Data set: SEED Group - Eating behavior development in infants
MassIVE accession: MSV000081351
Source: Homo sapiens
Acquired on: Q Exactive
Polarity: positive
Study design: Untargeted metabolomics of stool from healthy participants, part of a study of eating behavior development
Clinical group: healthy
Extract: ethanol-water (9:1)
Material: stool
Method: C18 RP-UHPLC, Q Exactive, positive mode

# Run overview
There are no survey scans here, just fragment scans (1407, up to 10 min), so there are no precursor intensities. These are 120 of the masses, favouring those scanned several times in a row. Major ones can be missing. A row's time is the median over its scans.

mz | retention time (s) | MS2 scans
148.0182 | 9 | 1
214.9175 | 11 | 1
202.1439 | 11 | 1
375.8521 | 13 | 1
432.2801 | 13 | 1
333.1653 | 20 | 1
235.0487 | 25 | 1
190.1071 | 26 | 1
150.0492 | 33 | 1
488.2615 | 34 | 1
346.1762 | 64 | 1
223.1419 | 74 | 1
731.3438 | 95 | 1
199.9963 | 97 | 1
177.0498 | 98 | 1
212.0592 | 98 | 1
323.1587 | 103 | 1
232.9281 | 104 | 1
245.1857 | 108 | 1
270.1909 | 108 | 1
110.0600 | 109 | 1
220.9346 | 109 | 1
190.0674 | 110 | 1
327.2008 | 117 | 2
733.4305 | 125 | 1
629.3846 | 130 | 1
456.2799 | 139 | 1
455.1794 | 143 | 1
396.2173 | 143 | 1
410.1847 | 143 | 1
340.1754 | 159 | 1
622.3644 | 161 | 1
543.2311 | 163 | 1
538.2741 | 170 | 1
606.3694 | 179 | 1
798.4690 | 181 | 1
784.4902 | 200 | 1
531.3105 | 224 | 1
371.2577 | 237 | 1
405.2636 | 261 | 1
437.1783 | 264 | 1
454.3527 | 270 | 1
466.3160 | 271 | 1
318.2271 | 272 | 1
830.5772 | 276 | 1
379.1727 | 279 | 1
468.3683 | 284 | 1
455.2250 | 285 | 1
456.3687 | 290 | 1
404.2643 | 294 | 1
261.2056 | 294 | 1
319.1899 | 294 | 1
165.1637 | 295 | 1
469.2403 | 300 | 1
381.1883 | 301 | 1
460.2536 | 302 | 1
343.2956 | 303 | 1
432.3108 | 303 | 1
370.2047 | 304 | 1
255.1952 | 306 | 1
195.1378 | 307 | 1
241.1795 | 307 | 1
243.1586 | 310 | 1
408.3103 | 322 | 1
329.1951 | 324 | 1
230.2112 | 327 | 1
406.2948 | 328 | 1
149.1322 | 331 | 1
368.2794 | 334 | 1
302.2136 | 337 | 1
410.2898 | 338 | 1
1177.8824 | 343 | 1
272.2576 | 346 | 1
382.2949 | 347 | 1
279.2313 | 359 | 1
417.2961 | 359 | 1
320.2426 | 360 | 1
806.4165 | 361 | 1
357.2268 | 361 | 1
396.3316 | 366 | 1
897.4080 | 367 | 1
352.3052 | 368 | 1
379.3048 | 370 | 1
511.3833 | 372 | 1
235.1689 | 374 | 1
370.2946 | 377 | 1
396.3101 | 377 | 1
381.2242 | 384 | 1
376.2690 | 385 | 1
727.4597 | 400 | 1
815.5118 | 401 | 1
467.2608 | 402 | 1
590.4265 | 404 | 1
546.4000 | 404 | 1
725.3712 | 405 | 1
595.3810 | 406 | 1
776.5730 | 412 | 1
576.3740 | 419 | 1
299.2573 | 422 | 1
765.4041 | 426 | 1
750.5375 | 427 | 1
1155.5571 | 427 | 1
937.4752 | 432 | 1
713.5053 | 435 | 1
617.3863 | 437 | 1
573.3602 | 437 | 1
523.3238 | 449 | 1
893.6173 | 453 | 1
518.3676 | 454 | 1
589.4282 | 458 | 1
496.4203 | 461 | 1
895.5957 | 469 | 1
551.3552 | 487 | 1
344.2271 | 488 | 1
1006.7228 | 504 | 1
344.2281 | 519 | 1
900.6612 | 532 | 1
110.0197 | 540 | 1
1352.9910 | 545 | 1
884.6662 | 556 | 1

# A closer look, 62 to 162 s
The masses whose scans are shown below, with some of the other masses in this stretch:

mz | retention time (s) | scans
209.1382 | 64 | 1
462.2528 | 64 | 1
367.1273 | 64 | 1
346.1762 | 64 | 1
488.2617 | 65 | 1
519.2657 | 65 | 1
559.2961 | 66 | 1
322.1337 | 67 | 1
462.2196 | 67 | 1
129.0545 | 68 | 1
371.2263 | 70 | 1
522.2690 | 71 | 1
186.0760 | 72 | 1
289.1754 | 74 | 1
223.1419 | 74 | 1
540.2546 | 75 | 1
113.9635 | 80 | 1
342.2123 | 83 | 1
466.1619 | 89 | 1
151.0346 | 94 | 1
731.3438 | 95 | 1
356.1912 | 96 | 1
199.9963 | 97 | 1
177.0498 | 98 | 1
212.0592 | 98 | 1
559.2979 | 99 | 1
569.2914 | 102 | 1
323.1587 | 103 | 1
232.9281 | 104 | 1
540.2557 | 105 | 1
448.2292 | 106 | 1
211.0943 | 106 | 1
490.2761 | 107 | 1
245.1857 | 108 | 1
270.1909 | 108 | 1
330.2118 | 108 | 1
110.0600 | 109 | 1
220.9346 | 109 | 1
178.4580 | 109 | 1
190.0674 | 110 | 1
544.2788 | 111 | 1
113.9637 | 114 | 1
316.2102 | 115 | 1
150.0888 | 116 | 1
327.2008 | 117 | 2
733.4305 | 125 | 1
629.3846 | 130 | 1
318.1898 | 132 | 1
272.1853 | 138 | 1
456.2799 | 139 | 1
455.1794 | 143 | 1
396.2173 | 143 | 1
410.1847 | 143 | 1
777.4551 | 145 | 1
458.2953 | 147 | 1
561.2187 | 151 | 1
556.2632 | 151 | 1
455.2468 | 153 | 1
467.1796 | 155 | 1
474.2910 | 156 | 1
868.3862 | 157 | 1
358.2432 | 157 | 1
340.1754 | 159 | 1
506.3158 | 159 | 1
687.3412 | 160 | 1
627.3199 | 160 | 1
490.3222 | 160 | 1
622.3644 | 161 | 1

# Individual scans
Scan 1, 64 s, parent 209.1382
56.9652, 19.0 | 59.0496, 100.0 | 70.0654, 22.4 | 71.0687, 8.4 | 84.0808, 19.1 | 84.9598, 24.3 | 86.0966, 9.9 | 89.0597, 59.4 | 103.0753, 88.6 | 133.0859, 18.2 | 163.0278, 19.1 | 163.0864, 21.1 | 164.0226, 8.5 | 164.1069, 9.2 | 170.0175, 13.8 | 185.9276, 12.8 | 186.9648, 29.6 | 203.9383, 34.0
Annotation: Fragments with one fitting formula: 164.1069 C10H14NO+, 103.0753 C5H11O2+, 89.0597 C4H9O2+, 86.0966 C5H12N+, 84.0808 C5H10N+, 70.0654 C4H8N+, 59.0496 C3H7O+. No confident formula. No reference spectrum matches.

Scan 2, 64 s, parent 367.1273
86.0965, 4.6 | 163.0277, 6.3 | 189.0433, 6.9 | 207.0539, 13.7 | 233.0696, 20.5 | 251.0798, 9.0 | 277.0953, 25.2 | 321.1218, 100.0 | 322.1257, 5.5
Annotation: Neutral losses: CH2O2 to 321.1218. Tentative formulas, best first: C12H23N4O7S+ 0.24. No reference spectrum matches.

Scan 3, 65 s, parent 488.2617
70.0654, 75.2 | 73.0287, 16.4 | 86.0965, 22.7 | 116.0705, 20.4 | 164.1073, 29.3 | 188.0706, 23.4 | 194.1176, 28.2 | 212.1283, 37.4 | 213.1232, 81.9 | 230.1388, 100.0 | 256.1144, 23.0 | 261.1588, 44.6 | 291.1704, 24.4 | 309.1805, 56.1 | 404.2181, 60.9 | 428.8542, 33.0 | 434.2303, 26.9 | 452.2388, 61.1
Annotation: Likely formula C22H37N3O9 ([M+H]+, ion C22H38N3O9+). (p = 0.81).
Peak formulas, by exact mass:
  452.2388 = C22H34N3O7+ loss of 2 H2O
  434.2303 = C22H32N3O6+ loss of 3 H2O
  404.2181 = C21H30N3O5+
  309.1805 = C16H25N2O4+ loss of C6H13NO5
  291.1704 = C16H23N2O3+ loss of C6H15NO6
  261.1588 = C15H21N2O2+
  256.1144 = C7H18N3O7+
  230.1388 = C11H20NO4+
  213.1232 = C10H17N2O3+
  212.1283 = C11H18NO3+
  194.1176 = C11H16NO2+
  188.0706 = C11H10NO2+
  164.1073 = C10H14NO+
  116.0705 = C5H10NO2+
  86.0965 = C5H12N+
  73.0287 = C3H5O2+
  70.0654 = C4H8N+
Ranked candidates for C22H37N3O9 [M+H]+:
  CC(C)CC(NCC(=O)C(O)C(O)C(O)CO)C(=O)N1CCCC1C(=O)N1CCCC1C(=O)O (in silico), p=9%
  CCC(C)C(NCC(=O)C(O)C(O)C(O)CO)C(=O)N1CCCC1C(=O)N1CCCC1C(=O)O (in silico), p=5%
  none of these, p=86%

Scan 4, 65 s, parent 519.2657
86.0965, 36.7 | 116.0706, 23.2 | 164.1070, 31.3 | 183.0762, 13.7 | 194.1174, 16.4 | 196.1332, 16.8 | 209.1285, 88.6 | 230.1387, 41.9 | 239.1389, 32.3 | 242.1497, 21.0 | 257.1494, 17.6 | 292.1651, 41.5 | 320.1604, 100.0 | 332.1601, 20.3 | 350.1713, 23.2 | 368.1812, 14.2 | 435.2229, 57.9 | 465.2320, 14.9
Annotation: Fragments with one fitting formula: 164.1070 C10H14NO+, 116.0706 C5H10NO2+, 86.0965 C5H12N+. Tentative formulas, best first: C22H39N4O10+ 0.09. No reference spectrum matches.

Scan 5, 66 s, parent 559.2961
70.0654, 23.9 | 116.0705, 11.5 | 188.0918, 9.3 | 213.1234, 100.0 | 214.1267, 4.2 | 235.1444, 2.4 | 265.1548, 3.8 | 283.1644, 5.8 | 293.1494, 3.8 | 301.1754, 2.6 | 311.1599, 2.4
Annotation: Fragments with one fitting formula: 116.0705 C5H10NO2+, 70.0654 C4H8N+. No confident formula. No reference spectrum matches.

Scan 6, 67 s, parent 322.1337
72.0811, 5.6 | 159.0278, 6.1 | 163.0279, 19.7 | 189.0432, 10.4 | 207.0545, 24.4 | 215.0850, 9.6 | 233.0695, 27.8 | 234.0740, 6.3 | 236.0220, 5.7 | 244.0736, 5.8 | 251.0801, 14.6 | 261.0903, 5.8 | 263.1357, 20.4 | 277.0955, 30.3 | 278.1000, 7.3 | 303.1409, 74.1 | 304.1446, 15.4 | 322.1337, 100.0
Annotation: Fragments with one fitting formula: 72.0811 C4H10N+. No confident formula. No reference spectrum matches.

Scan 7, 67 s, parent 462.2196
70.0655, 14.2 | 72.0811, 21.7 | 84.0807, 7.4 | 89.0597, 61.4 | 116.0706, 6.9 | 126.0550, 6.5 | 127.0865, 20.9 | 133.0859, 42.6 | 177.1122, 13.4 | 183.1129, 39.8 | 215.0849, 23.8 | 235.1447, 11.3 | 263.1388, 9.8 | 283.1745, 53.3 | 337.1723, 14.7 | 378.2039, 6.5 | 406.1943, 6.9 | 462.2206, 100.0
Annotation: Likely formula C18H31N5O9 ([M+H]+, ion C18H32N5O9+). A better scan would help confirm this. (p = 0.78).
Peak formulas, by exact mass:
  462.2206 = C18H32N5O9+ (precursor)
  337.1723 = C12H25N4O7+ loss of C6H7NO2
  283.1745 = C12H27O7+ loss of C6H5N5O2
  263.1388 = C14H19N2O3+ loss of C4H13N3O6
  235.1447 = C13H19N2O2+
  183.1129 = C9H15N2O2+
  177.1122 = C8H17O4+
  127.0865 = C6H11N2O+
  126.0550 = C6H8NO2+
  116.0706 = C5H10NO2+
  89.0597 = C4H9O2+
  84.0807 = C5H10N+
  72.0811 = C4H10N+
  70.0655 = C4H8N+

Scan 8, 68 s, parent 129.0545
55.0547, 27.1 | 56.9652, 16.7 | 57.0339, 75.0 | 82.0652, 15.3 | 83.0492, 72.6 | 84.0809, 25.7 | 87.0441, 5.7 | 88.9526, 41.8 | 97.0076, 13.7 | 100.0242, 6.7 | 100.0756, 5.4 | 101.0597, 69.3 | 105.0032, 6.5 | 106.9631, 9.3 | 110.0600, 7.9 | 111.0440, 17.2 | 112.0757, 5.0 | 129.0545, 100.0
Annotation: Neutral losses: H2O to 111.0440, CO to 101.0597, CH2O2 to 83.0492, C2H2O3 to 55.0547. Fragments with one fitting formula: 111.0440 C6H7O2+, 101.0597 C5H9O2+, 87.0441 C4H7O2+, 83.0492 C5H7O+, 57.0339 C3H5O+, 55.0547 C4H7+. No confident formula. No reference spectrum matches.

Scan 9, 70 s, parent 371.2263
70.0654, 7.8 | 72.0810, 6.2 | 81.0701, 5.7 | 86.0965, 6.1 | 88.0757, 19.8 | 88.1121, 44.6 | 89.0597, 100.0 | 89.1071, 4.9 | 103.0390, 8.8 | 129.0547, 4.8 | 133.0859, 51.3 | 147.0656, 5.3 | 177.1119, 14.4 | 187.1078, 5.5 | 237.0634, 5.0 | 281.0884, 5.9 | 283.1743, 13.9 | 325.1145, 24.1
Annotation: Likely Octaethylene glycol, OCCOCCOCCOCCOCCOCCOCCOCCO (C16H34O9, [M+H]+). (p = 0.82).
Peak formulas, by exact mass:
  283.1743 = C12H27O7+ loss of C4H8O2
  177.1119 = C8H17O4+ loss of C8H18O5
  147.0656 = C6H11O4+
  129.0547 = C6H9O3+
  103.0390 = C4H7O3+
  89.0597 = C4H9O2+
  81.0701 = C6H9+
Ranked candidates for C16H34O9 [M+H]+:
  Octaethylene glycol, OCCOCCOCCOCCOCCOCCOCCOCCO, p=82%
  none of these, p=18%

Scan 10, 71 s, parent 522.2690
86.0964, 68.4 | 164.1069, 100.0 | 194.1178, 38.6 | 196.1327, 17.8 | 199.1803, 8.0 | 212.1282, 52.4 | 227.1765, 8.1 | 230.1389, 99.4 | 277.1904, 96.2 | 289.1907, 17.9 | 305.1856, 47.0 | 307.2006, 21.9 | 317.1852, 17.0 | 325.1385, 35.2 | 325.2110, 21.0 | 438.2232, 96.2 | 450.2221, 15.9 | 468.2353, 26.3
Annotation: Fragments with one fitting formula: 86.0964 C5H12N+. No confident formula. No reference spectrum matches.

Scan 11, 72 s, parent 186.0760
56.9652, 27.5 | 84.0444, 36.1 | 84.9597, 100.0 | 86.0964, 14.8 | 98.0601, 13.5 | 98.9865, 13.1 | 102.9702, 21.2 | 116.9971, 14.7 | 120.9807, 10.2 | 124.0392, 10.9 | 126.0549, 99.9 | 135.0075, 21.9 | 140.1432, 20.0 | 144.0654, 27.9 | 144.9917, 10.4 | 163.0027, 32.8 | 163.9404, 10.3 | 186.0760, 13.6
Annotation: Ion formula C8H12NO4+; adduct and structure open. Some main peaks are unassigned, so the spectrum may be mixed.

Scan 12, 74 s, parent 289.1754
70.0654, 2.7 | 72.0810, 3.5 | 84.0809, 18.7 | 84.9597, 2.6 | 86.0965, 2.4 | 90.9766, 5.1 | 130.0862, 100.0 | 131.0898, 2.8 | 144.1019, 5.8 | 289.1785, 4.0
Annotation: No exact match. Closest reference: ValylIsoleucine, CCC(C)C(NC(=O)C(N)C(C)C)C(=O)O ([M+H]+ 231.1703), shifted by +58.0055 (+C2H2O2). Ion C13H25N2O5+, neutral C13H24N2O5. The link is tentative.
Peak formulas, by exact mass:
  289.1785 = C13H25N2O5+ (precursor)
  144.1019 = C7H14NO2+ loss of C6H11NO3
  130.0862 = C6H12NO2+ loss of C7H13NO3
  86.0965 = C5H12N+
  84.0809 = C5H10N+
  72.0810 = C4H10N+
  70.0654 = C4H8N+

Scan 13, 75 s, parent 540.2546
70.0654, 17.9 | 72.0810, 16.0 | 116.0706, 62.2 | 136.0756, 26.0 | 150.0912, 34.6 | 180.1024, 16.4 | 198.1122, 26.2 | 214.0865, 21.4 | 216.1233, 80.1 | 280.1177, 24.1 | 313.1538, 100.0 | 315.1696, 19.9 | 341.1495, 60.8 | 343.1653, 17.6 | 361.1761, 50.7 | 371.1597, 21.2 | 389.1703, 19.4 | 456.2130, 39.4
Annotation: Likely formula C25H37N3O10 ([M+H]+, ion C25H38N3O10+). (p = 0.90). Class: Carboxylic acids and derivatives.
Peak formulas, by exact mass:
  456.2130 = C24H30N3O6+
  389.1703 = C20H25N2O6+ loss of C5H13NO4
  361.1761 = C19H25N2O5+ loss of C6H13NO5
  343.1653 = C19H23N2O4+ loss of C6H15NO6
  315.1696 = C18H23N2O3+
  313.1538 = C18H21N2O3+
  280.1177 = C14H18NO5+
  216.1233 = C10H18NO4+
  214.0865 = C13H12NO2+
  198.1122 = C10H16NO3+
  180.1024 = C10H14NO2+
  150.0912 = C9H12NO+
  136.0756 = C8H10NO+
  116.0706 = C5H10NO2+
  72.0810 = C4H10N+
  70.0654 = C4H8N+
Ranked candidates for C25H37N3O10 [M+H]+:
  CC(C)C(NCC(=O)C(O)C(O)C(O)CO)C(=O)NC(Cc1ccc(O)cc1)C(=O)N1CCCC1C(=O)O (in silico), p=11%
  CC(C)C(NC(=O)C(Cc1ccc(O)cc1)NCC(=O)C(O)C(O)C(O)CO)C(=O)N1CCCC1C(=O)O (in silico), p=6%
  none of these, p=83%

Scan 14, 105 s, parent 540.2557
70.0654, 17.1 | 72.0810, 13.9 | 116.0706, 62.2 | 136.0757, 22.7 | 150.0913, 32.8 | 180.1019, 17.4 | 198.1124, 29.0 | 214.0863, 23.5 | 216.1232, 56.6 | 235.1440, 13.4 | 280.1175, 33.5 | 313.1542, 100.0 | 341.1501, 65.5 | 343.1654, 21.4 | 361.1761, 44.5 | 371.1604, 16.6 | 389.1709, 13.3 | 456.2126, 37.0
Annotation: Likely formula C25H37N3O10 ([M+H]+, ion C25H38N3O10+). (p = 0.90). Class: Carboxylic acids and derivatives.
Peak formulas, by exact mass:
  456.2126 = C24H30N3O6+
  389.1709 = C20H25N2O6+ loss of C5H13NO4
  361.1761 = C19H25N2O5+ loss of C6H13NO5
  343.1654 = C19H23N2O4+ loss of C6H15NO6
  313.1542 = C18H21N2O3+
  280.1175 = C14H18NO5+
  235.1440 = C13H19N2O2+
  216.1232 = C10H18NO4+
  214.0863 = C13H12NO2+
  198.1124 = C10H16NO3+
  180.1019 = C10H14NO2+
  150.0913 = C9H12NO+
  136.0757 = C8H10NO+
  116.0706 = C5H10NO2+
  72.0810 = C4H10N+
  70.0654 = C4H8N+
Ranked candidates for C25H37N3O10 [M+H]+:
  CC(C)C(NCC(=O)C(O)C(O)C(O)CO)C(=O)NC(Cc1ccc(O)cc1)C(=O)N1CCCC1C(=O)O (in silico), p=11%
  CC(C)C(NC(=O)C(Cc1ccc(O)cc1)NCC(=O)C(O)C(O)C(O)CO)C(=O)N1CCCC1C(=O)O (in silico), p=6%
  none of these, p=83%

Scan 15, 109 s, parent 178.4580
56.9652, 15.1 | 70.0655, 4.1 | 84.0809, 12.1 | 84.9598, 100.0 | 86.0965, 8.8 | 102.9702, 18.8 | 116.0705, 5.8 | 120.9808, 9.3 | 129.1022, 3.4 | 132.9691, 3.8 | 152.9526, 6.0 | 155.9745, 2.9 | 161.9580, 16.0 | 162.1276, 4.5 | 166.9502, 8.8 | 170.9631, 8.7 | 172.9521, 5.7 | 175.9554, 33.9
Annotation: No confident formula. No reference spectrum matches.

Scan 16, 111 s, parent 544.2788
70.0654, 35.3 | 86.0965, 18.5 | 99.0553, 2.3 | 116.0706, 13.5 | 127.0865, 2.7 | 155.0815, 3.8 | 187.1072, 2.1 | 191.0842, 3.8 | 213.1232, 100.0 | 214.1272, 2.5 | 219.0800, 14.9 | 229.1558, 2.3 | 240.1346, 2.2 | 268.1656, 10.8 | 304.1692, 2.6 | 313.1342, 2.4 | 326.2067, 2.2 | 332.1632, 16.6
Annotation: Likely formula C24H41N5O7S ([M+H]+, ion C24H42N5O7S+). (p = 0.99). Class: Polypeptides.
Peak formulas, by exact mass:
  268.1656 = C13H22N3O3+
  213.1232 = C10H17N2O3+
  116.0706 = C5H10NO2+
  86.0965 = C5H12N+
  70.0654 = C4H8N+

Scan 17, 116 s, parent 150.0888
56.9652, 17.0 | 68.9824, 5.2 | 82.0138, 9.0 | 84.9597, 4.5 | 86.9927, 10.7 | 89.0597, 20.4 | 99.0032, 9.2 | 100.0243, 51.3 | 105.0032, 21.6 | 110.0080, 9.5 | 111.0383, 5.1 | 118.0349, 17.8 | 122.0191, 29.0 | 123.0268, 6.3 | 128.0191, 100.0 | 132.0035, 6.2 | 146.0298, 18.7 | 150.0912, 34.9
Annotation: Best ion formula, uncertain: C9H12NO+. Some main peaks are unassigned, so the spectrum may be mixed.

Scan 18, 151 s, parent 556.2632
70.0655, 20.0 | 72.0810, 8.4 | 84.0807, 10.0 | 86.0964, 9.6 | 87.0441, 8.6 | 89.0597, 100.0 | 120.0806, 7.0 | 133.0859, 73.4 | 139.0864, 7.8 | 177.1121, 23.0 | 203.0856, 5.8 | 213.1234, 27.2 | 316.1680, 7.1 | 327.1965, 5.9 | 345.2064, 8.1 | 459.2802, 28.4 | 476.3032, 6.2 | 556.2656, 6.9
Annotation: Ion formula C20H46NO14S+; adduct and structure open. (p = 0.90).
Peak formulas, by exact mass:
  556.2656 = C20H46NO14S+ (precursor)
  459.2802 = C20H43O11+ loss of H3NO3S
  203.0856 = C16H11+
  177.1121 = C8H17O4+
  89.0597 = C4H9O2+
  87.0441 = C4H7O2+

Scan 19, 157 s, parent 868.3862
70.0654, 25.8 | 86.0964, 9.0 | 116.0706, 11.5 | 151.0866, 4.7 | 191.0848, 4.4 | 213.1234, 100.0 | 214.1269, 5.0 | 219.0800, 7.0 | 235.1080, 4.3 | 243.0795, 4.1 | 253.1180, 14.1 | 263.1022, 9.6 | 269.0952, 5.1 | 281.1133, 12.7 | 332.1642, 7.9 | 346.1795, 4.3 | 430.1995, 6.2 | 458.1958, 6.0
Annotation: Fragments with one fitting formula: 116.0706 C5H10NO2+, 86.0964 C5H12N+, 70.0654 C4H8N+. No confident formula. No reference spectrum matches.

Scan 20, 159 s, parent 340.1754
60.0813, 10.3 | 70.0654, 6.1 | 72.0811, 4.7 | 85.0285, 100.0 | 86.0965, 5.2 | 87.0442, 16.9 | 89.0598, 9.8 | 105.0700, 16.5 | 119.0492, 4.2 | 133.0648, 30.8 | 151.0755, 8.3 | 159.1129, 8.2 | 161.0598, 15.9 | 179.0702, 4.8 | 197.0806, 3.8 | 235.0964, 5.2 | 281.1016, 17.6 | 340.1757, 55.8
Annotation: Tentatively the lipid CAR 10:4;O2 (C17H25NO6, [M+H]+). (p = 0.60).
Peak formulas, by exact mass:
  340.1757 = C17H26NO6+ (precursor)
  281.1016 = C14H17O6+ loss of C3H9N
  235.0964 = C13H15O4+ loss of C4H11NO2
  179.0702 = C10H11O3+ loss of C7H15NO3
  161.0598 = C10H9O2+ loss of C7H17NO4
  151.0755 = C9H11O2+ loss of C8H15NO4
  133.0648 = C9H9O+
  119.0492 = C8H7O+
  105.0700 = C8H9+
  89.0598 = C4H9O2+
  87.0442 = C4H7O2+
  86.0965 = C5H12N+
  85.0285 = C4H5O2+
  72.0811 = C4H10N+
  70.0654 = C4H8N+
  60.0813 = C3H10N+

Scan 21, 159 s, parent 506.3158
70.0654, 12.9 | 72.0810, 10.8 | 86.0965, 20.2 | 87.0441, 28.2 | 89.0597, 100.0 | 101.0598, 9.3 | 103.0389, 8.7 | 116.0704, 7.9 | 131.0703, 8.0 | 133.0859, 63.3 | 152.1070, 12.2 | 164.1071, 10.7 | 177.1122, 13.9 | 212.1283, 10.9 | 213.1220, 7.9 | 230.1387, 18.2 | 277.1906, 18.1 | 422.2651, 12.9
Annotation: Ion formula C21H48NO12+; adduct and structure open. A better scan would help confirm this. (p = 0.94).
Peak formulas, by exact mass:
  230.1387 = C11H20NO4+
  212.1283 = C11H18NO3+
  177.1122 = C8H17O4+
  164.1071 = C10H14NO+
  152.1070 = C9H14NO+
  131.0703 = C6H11O3+
  103.0389 = C4H7O3+
  101.0598 = C5H9O2+
  89.0597 = C4H9O2+
  87.0441 = C4H7O2+

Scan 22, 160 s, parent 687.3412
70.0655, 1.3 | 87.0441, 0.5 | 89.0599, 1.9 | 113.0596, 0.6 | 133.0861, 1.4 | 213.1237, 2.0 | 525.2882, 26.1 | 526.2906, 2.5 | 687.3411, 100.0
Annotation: Likely formula C28H56O17 ([M+Na]+, ion C28H56NaO17+). (p = 0.77).
Peak formulas, by exact mass:
  687.3411 = C28H56NaO17+ (precursor)
  525.2882 = C22H46NaO12+ loss of C6H10O5
  89.0599 = C4H9O2+
Ranked candidates for C28H56O17 [M+Na]+:
  OCCOCCOCCOCCOCCOCCOCCOCCOCCOCCOCCOC1OC(CO)C(O)C(O)C1O (in silico), p=18%
  none of these, p=82%

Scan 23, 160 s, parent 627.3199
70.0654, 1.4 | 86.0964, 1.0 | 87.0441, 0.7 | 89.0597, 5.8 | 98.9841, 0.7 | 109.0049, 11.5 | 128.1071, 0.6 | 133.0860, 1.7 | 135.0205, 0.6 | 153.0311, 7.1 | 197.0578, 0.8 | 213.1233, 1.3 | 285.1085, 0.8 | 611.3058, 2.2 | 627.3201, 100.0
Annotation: Fragments with one fitting formula: 128.1071 C7H14NO+, 89.0597 C4H9O2+, 87.0441 C4H7O2+, 86.0964 C5H12N+, 70.0654 C4H8N+. No confident formula. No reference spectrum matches.

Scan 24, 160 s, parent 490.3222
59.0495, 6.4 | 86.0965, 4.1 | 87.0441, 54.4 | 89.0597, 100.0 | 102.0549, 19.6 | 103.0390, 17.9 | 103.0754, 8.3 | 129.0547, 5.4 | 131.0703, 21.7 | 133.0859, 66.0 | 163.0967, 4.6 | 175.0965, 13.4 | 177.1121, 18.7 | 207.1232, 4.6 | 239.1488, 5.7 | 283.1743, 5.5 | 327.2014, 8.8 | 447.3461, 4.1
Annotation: [M+NH4]+ of C21H44O11; best candidate, uncertain: COCCOCCOCCOCCOCCOCCOCCOCCOCCOCCO. (p = 0.51). Class: Organooxygen compounds.
Peak formulas, by exact mass:
  327.2014 = C14H31O8+ loss of C7H17NO3
  283.1743 = C12H27O7+
  239.1488 = C10H23O6+
  207.1232 = C9H19O5+
  177.1121 = C8H17O4+
  175.0965 = C8H15O4+
  163.0967 = C7H15O4+
  131.0703 = C6H11O3+
  129.0547 = C6H9O3+
  103.0754 = C5H11O2+
  103.0390 = C4H7O3+
  89.0597 = C4H9O2+
  87.0441 = C4H7O2+
  59.0495 = C3H7O+
Ranked candidates for C21H44O11 [M+NH4]+:
  COCCOCCOCCOCCOCCOCCOCCOCCOCCOCCO, p=51%
  none of these, p=49%

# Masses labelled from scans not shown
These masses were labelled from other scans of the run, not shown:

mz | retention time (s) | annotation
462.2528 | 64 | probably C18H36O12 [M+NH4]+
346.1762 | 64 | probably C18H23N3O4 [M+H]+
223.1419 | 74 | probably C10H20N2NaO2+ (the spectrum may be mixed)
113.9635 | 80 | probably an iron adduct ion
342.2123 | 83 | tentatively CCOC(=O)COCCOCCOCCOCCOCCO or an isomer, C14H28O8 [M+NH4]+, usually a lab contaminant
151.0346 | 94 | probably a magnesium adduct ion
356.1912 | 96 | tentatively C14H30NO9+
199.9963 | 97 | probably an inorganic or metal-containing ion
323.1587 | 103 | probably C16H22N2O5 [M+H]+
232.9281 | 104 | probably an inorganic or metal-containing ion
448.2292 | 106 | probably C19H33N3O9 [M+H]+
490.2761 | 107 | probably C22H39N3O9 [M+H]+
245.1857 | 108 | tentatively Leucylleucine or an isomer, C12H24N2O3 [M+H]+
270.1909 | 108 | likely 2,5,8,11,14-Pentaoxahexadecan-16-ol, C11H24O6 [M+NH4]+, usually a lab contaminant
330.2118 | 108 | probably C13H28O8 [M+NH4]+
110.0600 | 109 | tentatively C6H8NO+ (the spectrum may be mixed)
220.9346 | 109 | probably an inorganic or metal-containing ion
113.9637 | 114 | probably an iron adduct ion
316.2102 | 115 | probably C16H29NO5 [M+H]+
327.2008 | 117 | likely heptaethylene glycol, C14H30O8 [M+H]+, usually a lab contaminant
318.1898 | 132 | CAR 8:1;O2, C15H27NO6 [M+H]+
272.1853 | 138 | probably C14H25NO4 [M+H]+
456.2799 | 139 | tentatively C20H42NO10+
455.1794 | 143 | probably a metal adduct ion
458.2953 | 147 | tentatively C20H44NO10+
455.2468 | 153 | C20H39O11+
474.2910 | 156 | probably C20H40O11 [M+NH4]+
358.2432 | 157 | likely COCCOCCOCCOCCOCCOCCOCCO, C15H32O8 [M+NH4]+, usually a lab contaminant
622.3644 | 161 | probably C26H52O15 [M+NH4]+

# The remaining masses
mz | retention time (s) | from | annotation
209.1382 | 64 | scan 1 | unassigned
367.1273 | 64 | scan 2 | unassigned
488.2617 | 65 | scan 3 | probably C22H37N3O9 [M+H]+
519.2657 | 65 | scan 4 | unassigned
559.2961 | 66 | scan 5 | unassigned
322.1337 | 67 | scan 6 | unassigned
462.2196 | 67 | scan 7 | probably C18H31N5O9 [M+H]+
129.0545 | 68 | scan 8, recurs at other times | unassigned (perhaps background, or a peak's tail)
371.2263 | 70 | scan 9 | likely Octaethylene glycol, C16H34O9 [M+H]+, usually a lab contaminant
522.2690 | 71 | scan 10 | unassigned
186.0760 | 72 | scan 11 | probably C8H12NO4+ (the spectrum may be mixed)
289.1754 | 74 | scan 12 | probably C13H24N2O5 [M+H]+
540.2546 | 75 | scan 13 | probably C25H37N3O10 [M+H]+
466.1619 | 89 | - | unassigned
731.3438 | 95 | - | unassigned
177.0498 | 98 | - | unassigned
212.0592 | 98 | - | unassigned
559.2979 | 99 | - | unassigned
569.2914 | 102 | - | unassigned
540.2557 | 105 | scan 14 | probably C25H37N3O10 [M+H]+
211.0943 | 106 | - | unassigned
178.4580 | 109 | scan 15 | unassigned
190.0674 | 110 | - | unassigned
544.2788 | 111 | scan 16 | probably C24H41N5O7S [M+H]+
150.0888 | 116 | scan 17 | tentatively C9H12NO+ (the spectrum may be mixed)
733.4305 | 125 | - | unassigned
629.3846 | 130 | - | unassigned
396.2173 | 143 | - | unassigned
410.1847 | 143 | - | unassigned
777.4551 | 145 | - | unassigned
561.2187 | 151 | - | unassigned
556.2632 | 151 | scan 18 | C20H46NO14S+
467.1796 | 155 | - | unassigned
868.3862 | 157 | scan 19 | unassigned
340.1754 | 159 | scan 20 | tentatively CAR 10:4;O2, C17H25NO6 [M+H]+
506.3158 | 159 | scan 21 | probably C21H48NO12+
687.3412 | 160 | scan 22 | probably C28H56O17 [M+Na]+, in a PEG-type series, so probably a contaminant
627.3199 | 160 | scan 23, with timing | probably [M+Na]+ of the molecule that gives 622.3644 (C26H52O15)
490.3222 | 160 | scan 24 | tentatively COCCOCCOCCOCCOCCOCCOCCOCCOCCOCCO, C21H44O11 [M+NH4]+, usually a lab contaminant

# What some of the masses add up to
- At 161 s, 2 masses probably come from one molecule, C26H52O15: 622.3644 [M+NH4]+ and 627.3199 [M+Na]+.